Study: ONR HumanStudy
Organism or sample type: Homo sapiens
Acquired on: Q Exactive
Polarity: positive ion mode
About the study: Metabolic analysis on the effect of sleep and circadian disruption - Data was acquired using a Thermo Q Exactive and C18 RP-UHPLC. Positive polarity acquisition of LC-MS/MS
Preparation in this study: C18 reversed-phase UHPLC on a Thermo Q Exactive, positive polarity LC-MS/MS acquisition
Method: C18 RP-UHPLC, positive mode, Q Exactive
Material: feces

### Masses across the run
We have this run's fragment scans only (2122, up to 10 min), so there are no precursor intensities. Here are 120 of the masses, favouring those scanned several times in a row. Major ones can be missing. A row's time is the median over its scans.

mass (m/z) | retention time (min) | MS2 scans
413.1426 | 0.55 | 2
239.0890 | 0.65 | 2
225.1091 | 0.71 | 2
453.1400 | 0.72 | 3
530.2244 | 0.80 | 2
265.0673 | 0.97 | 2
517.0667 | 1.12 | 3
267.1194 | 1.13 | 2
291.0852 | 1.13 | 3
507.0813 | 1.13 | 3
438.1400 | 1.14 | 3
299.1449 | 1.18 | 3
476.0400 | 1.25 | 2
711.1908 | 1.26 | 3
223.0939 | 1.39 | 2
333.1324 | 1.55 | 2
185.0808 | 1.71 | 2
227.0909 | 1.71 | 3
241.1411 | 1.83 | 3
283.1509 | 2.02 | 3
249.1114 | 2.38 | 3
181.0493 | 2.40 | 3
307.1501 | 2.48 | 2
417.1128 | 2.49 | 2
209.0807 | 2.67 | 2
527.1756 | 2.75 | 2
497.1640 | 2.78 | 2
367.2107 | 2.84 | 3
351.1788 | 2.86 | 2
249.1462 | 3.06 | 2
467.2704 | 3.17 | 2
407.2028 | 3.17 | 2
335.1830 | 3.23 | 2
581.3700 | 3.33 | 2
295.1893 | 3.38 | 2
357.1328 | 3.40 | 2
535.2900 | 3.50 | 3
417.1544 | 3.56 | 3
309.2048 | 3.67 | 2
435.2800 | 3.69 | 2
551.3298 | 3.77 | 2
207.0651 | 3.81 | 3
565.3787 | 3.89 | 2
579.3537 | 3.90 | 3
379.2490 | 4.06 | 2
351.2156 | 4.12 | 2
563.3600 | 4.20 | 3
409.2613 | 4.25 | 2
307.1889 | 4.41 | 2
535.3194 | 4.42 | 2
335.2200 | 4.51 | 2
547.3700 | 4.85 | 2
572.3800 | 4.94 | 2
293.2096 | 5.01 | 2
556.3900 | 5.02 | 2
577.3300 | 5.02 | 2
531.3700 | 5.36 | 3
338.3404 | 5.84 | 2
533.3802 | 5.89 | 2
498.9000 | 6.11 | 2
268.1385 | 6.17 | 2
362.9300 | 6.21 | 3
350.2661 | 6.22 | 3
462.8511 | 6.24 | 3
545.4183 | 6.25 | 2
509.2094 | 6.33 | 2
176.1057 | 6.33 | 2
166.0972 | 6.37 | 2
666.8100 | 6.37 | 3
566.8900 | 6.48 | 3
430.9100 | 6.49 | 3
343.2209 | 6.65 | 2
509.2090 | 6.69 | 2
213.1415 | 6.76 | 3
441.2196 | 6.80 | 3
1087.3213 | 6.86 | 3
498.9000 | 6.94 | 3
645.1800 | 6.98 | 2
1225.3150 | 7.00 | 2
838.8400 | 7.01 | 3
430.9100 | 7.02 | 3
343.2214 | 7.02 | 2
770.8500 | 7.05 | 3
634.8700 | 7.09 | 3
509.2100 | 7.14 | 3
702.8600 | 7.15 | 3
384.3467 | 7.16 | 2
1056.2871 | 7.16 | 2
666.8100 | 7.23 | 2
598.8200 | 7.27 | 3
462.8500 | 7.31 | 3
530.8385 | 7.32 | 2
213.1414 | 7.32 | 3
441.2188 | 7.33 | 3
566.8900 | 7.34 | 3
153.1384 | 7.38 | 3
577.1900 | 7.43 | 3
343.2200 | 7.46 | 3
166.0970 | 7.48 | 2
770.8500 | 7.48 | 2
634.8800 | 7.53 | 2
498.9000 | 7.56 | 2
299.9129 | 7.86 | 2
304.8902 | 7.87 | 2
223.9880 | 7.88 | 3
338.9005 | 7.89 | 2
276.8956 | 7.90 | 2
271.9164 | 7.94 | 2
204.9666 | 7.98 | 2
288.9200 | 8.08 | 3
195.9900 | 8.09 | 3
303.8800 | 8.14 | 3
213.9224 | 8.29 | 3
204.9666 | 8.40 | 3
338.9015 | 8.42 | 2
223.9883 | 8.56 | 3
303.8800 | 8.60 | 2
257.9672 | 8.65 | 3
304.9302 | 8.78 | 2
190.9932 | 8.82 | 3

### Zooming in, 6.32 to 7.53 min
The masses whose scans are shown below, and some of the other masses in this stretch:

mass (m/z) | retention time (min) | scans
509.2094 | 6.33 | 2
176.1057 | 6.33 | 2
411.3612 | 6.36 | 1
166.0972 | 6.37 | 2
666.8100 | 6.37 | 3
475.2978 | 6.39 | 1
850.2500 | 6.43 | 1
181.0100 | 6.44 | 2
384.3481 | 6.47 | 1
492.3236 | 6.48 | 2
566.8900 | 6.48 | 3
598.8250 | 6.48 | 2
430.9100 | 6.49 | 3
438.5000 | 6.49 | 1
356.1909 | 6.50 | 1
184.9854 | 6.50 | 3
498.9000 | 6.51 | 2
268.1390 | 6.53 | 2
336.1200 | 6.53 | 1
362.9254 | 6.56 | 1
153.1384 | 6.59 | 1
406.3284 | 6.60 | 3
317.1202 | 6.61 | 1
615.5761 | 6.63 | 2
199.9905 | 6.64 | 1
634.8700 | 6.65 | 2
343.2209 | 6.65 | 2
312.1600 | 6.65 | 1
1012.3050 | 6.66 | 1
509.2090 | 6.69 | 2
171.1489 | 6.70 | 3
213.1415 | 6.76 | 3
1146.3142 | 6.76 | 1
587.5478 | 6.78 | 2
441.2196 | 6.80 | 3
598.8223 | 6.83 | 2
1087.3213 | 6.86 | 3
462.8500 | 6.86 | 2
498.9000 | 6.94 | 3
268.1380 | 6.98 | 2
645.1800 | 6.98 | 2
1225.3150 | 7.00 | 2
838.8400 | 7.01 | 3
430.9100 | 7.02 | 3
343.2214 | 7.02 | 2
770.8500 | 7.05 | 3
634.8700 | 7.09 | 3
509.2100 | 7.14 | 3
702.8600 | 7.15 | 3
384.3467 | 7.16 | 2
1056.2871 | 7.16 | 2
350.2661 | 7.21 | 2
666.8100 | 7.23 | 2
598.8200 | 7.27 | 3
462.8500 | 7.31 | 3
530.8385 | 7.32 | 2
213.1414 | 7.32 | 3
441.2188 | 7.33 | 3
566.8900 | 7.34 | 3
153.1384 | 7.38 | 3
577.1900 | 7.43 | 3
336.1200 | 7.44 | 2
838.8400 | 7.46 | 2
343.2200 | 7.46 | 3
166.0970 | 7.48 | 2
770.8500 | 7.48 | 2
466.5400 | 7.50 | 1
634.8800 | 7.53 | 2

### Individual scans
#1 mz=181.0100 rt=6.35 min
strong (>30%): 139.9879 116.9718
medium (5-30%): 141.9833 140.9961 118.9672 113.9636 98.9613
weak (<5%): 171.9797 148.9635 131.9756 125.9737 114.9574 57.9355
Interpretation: Likely inorganic or metal-containing ion. A better scan would help confirm this.

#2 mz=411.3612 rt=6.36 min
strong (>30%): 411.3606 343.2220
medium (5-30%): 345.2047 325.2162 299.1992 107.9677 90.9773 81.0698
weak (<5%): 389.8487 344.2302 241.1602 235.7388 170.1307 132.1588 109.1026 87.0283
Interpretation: Ion formula probably C29H47O+. A better scan would help confirm this.

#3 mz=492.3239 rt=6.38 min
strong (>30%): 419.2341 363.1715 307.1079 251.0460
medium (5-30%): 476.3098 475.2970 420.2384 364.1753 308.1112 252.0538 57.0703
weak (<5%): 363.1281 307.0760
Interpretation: [M+NH4]+ of C28H43O4P; best candidate, uncertain: bis(2,4-ditert-butylphenyl) hydrogen phosphate, CC(C)(C)c1ccc(OP(=O)(O)Oc2ccc(C(C)(C)C)cc2C(C)(C)C)c(C(C)(C)C)c1. Likely class: Organic phosphoric acids and derivatives.
Possible structures for C28H43O4P [M+NH4]+ (probability): bis(2,4-ditert-butylphenyl) hydrogen phosphate, CC(C)(C)c1ccc(OP(=O)(O)Oc2ccc(C(C)(C)C)cc2C(C)(C)C)c(C(C)(C)C)c1 64% | bis(2,6-ditert-butylphenyl) hydrogen phosphate, CC(C)(C)c1cccc(C(C)(C)C)c1OP(=O)(O)Oc1c(C(C)(C)C)cccc1C(C)(C)C 4% | bis(3,5-ditert-butylphenyl) hydrogen phosphate, CC(C)(C)c1cc(OP(=O)(O)Oc2cc(C(C)(C)C)cc(C(C)(C)C)c2)cc(C(C)(C)C)c1 3% | something else 29%

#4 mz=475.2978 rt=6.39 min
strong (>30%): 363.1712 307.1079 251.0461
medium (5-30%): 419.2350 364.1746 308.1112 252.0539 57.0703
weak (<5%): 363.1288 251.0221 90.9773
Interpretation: Ion C28H44O4P+, likely [M+H]+ of C28H43O4P; structure open. Likely class: Organic phosphoric acids and derivatives.

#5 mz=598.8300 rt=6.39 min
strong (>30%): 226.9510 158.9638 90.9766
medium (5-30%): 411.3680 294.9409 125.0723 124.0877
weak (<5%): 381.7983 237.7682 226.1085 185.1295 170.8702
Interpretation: Likely inorganic or metal-containing ion.

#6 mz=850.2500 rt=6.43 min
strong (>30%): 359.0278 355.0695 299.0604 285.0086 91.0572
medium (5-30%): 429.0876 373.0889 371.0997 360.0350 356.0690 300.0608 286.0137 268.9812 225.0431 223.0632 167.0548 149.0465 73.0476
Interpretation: Likely siloxane background ion.

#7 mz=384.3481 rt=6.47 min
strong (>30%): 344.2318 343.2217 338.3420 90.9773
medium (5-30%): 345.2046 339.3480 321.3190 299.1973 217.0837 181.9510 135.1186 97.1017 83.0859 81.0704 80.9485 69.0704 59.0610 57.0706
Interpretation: Ion formula probably C23H46NO3+. Much of the strong signal is not assigned to this ion.

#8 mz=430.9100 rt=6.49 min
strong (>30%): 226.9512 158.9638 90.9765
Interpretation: Likely salt cluster ion.

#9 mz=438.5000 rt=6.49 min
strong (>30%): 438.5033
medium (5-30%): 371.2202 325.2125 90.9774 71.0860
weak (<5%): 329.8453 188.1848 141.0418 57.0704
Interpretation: Fragments with one fitting formula: 71.0860 C5H11+, 57.0704 C4H9+.

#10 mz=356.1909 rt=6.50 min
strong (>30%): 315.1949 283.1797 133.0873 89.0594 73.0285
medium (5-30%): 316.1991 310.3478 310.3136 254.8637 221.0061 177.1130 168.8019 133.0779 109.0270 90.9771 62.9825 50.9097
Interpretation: Fragments with one fitting formula: 89.0594 C4H9O2+, 73.0285 C3H5O2+.

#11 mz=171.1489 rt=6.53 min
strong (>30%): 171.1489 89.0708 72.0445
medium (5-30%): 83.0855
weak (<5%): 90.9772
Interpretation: Ion C9H19N2O+, likely [M+H]+ of C9H18N2O; structure open.
Possible structures for C9H18N2O [M+H]+ (probability): 3-Cyclohexyl-1,1-dimethylurea, CN(C)C(=O)NC1CCCCC1 28% | something else 72%

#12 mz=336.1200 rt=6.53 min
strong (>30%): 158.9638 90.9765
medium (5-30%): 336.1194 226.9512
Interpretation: Composition C18H19NNaO4+; not identified further. Another ion of the same compound would help confirm this. Much of the strong signal is not assigned to this ion.

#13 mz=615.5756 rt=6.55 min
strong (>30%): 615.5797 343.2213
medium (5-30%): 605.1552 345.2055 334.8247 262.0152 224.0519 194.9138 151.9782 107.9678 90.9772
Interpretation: Composition C38H76N2NaO2+; not identified further. Another ion of the same compound would help confirm this.

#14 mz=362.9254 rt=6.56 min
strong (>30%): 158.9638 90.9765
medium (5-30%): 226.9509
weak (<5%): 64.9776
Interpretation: Likely salt cluster ion.

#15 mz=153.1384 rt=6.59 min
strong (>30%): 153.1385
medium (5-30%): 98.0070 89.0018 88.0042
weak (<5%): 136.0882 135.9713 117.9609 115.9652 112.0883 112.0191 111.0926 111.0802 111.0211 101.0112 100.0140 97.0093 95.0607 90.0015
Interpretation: Composition C9H17N2+; not identified further. Another ion of the same compound would help confirm this.

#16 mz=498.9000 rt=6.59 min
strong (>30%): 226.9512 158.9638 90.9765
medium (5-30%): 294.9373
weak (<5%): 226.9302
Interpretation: Likely salt cluster ion.

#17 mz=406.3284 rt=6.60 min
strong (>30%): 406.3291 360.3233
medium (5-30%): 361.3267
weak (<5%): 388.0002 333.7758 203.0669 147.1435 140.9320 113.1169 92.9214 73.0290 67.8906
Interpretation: Ion formula probably C25H44NO3+. A better scan would help confirm this.
Possible structures for C25H43NO3 [M+H]+ (probability): 2-amino-3-(4-hexadecoxyphenyl)propanoic acid, CCCCCCCCCCCCCCCCOc1ccc(CC(N)C(=O)O)cc1 24% | 2-(hexadecylamino)-3-(4-hydroxyphenyl)propanoic acid, CCCCCCCCCCCCCCCCNC(Cc1ccc(O)cc1)C(=O)O 4% | something else 72%

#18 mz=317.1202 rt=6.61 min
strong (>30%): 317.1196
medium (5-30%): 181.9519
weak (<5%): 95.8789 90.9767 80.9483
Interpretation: Ion formula probably C12H22NaO8+. Another ion of the same compound would help confirm this.

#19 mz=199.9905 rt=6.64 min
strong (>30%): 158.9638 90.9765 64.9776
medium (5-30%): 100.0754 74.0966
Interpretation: Likely inorganic or metal-containing ion.

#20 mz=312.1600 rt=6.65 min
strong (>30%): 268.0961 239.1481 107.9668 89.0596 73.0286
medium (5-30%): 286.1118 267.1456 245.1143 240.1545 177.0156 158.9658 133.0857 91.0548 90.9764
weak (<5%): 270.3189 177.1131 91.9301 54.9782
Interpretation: Fragments with one fitting formula: 91.0548 C7H7+, 89.0596 C4H9O2+, 73.0286 C3H5O2+.

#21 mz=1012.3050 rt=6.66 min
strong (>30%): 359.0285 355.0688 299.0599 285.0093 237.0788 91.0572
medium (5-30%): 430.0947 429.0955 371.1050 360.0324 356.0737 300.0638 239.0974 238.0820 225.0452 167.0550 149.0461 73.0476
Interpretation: Likely siloxane background ion.

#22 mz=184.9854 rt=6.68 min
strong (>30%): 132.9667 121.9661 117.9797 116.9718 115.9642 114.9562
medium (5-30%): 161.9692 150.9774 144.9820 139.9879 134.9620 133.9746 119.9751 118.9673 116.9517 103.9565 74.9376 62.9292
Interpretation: Likely inorganic or metal-containing ion.

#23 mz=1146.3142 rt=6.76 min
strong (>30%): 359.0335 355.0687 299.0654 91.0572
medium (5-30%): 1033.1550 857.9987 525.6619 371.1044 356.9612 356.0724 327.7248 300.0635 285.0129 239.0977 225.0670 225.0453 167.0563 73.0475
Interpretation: Likely siloxane background ion.

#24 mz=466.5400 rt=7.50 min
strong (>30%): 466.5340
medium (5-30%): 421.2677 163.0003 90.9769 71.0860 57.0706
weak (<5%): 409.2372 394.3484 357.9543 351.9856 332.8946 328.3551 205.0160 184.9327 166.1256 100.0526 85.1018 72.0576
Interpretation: Fragments with one fitting formula: 85.1018 C6H13+, 71.0860 C5H11+, 57.0706 C4H9+.

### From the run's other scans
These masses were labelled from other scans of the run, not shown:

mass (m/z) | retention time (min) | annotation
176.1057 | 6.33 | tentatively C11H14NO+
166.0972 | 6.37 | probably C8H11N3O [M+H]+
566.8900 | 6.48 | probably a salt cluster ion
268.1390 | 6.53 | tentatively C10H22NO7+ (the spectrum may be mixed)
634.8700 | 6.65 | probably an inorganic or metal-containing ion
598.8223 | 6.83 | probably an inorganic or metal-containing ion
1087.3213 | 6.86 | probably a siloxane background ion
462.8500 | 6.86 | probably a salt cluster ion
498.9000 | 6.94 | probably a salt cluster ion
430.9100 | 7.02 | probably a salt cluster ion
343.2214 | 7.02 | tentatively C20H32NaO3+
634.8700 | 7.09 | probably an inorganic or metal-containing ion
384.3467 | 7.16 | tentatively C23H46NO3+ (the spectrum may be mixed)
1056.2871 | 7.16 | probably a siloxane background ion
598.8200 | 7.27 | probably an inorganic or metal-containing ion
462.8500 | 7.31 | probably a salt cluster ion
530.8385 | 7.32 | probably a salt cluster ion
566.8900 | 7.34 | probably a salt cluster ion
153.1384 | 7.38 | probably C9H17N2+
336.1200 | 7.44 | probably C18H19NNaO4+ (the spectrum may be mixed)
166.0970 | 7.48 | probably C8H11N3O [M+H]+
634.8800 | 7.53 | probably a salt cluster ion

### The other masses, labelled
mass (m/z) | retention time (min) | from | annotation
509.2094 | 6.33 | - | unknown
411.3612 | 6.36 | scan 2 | tentatively C29H47O+
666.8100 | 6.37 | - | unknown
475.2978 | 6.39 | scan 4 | probably C28H43O4P [M+H]+
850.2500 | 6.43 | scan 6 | probably a siloxane background ion
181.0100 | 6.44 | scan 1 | probably an inorganic or metal-containing ion
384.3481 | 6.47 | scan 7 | tentatively C23H46NO3+ (the spectrum may be mixed)
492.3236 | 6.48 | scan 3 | tentatively bis(2,4-ditert-butylphenyl) hydrogen phosphate, C28H43O4P [M+NH4]+, usually a lab contaminant
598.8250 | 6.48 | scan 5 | probably an inorganic or metal-containing ion
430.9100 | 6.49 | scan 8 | probably a salt cluster ion
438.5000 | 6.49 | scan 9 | unknown
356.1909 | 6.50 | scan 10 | unknown
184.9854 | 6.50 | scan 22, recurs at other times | probably an inorganic or metal-containing ion (perhaps background, or a peak's tail)
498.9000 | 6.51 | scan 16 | probably a salt cluster ion
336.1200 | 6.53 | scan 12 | probably C18H19NNaO4+ (the spectrum may be mixed)
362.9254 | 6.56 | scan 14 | probably a salt cluster ion
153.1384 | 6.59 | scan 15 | probably C9H17N2+
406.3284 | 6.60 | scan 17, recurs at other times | tentatively C25H44NO3+ (perhaps background, or a peak's tail)
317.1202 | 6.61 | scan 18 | tentatively C12H22NaO8+
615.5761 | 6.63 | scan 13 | probably C38H76N2NaO2+
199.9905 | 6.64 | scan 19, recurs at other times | probably an inorganic or metal-containing ion (perhaps background, or a peak's tail)
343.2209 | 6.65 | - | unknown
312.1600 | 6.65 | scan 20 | unknown
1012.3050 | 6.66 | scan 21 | probably a siloxane background ion
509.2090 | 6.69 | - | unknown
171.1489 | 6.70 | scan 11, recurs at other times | probably C9H18N2O [M+H]+ (perhaps background, or a peak's tail)
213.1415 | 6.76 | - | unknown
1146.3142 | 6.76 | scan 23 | probably a siloxane background ion
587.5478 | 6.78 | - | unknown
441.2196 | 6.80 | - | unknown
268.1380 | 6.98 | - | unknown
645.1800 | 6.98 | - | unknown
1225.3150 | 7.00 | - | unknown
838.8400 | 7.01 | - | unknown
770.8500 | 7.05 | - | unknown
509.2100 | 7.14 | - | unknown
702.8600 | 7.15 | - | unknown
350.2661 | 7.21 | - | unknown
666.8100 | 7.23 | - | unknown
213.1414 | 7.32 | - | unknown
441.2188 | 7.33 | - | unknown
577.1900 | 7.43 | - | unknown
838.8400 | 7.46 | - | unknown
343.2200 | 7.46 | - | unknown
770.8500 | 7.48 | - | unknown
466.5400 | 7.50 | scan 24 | unknown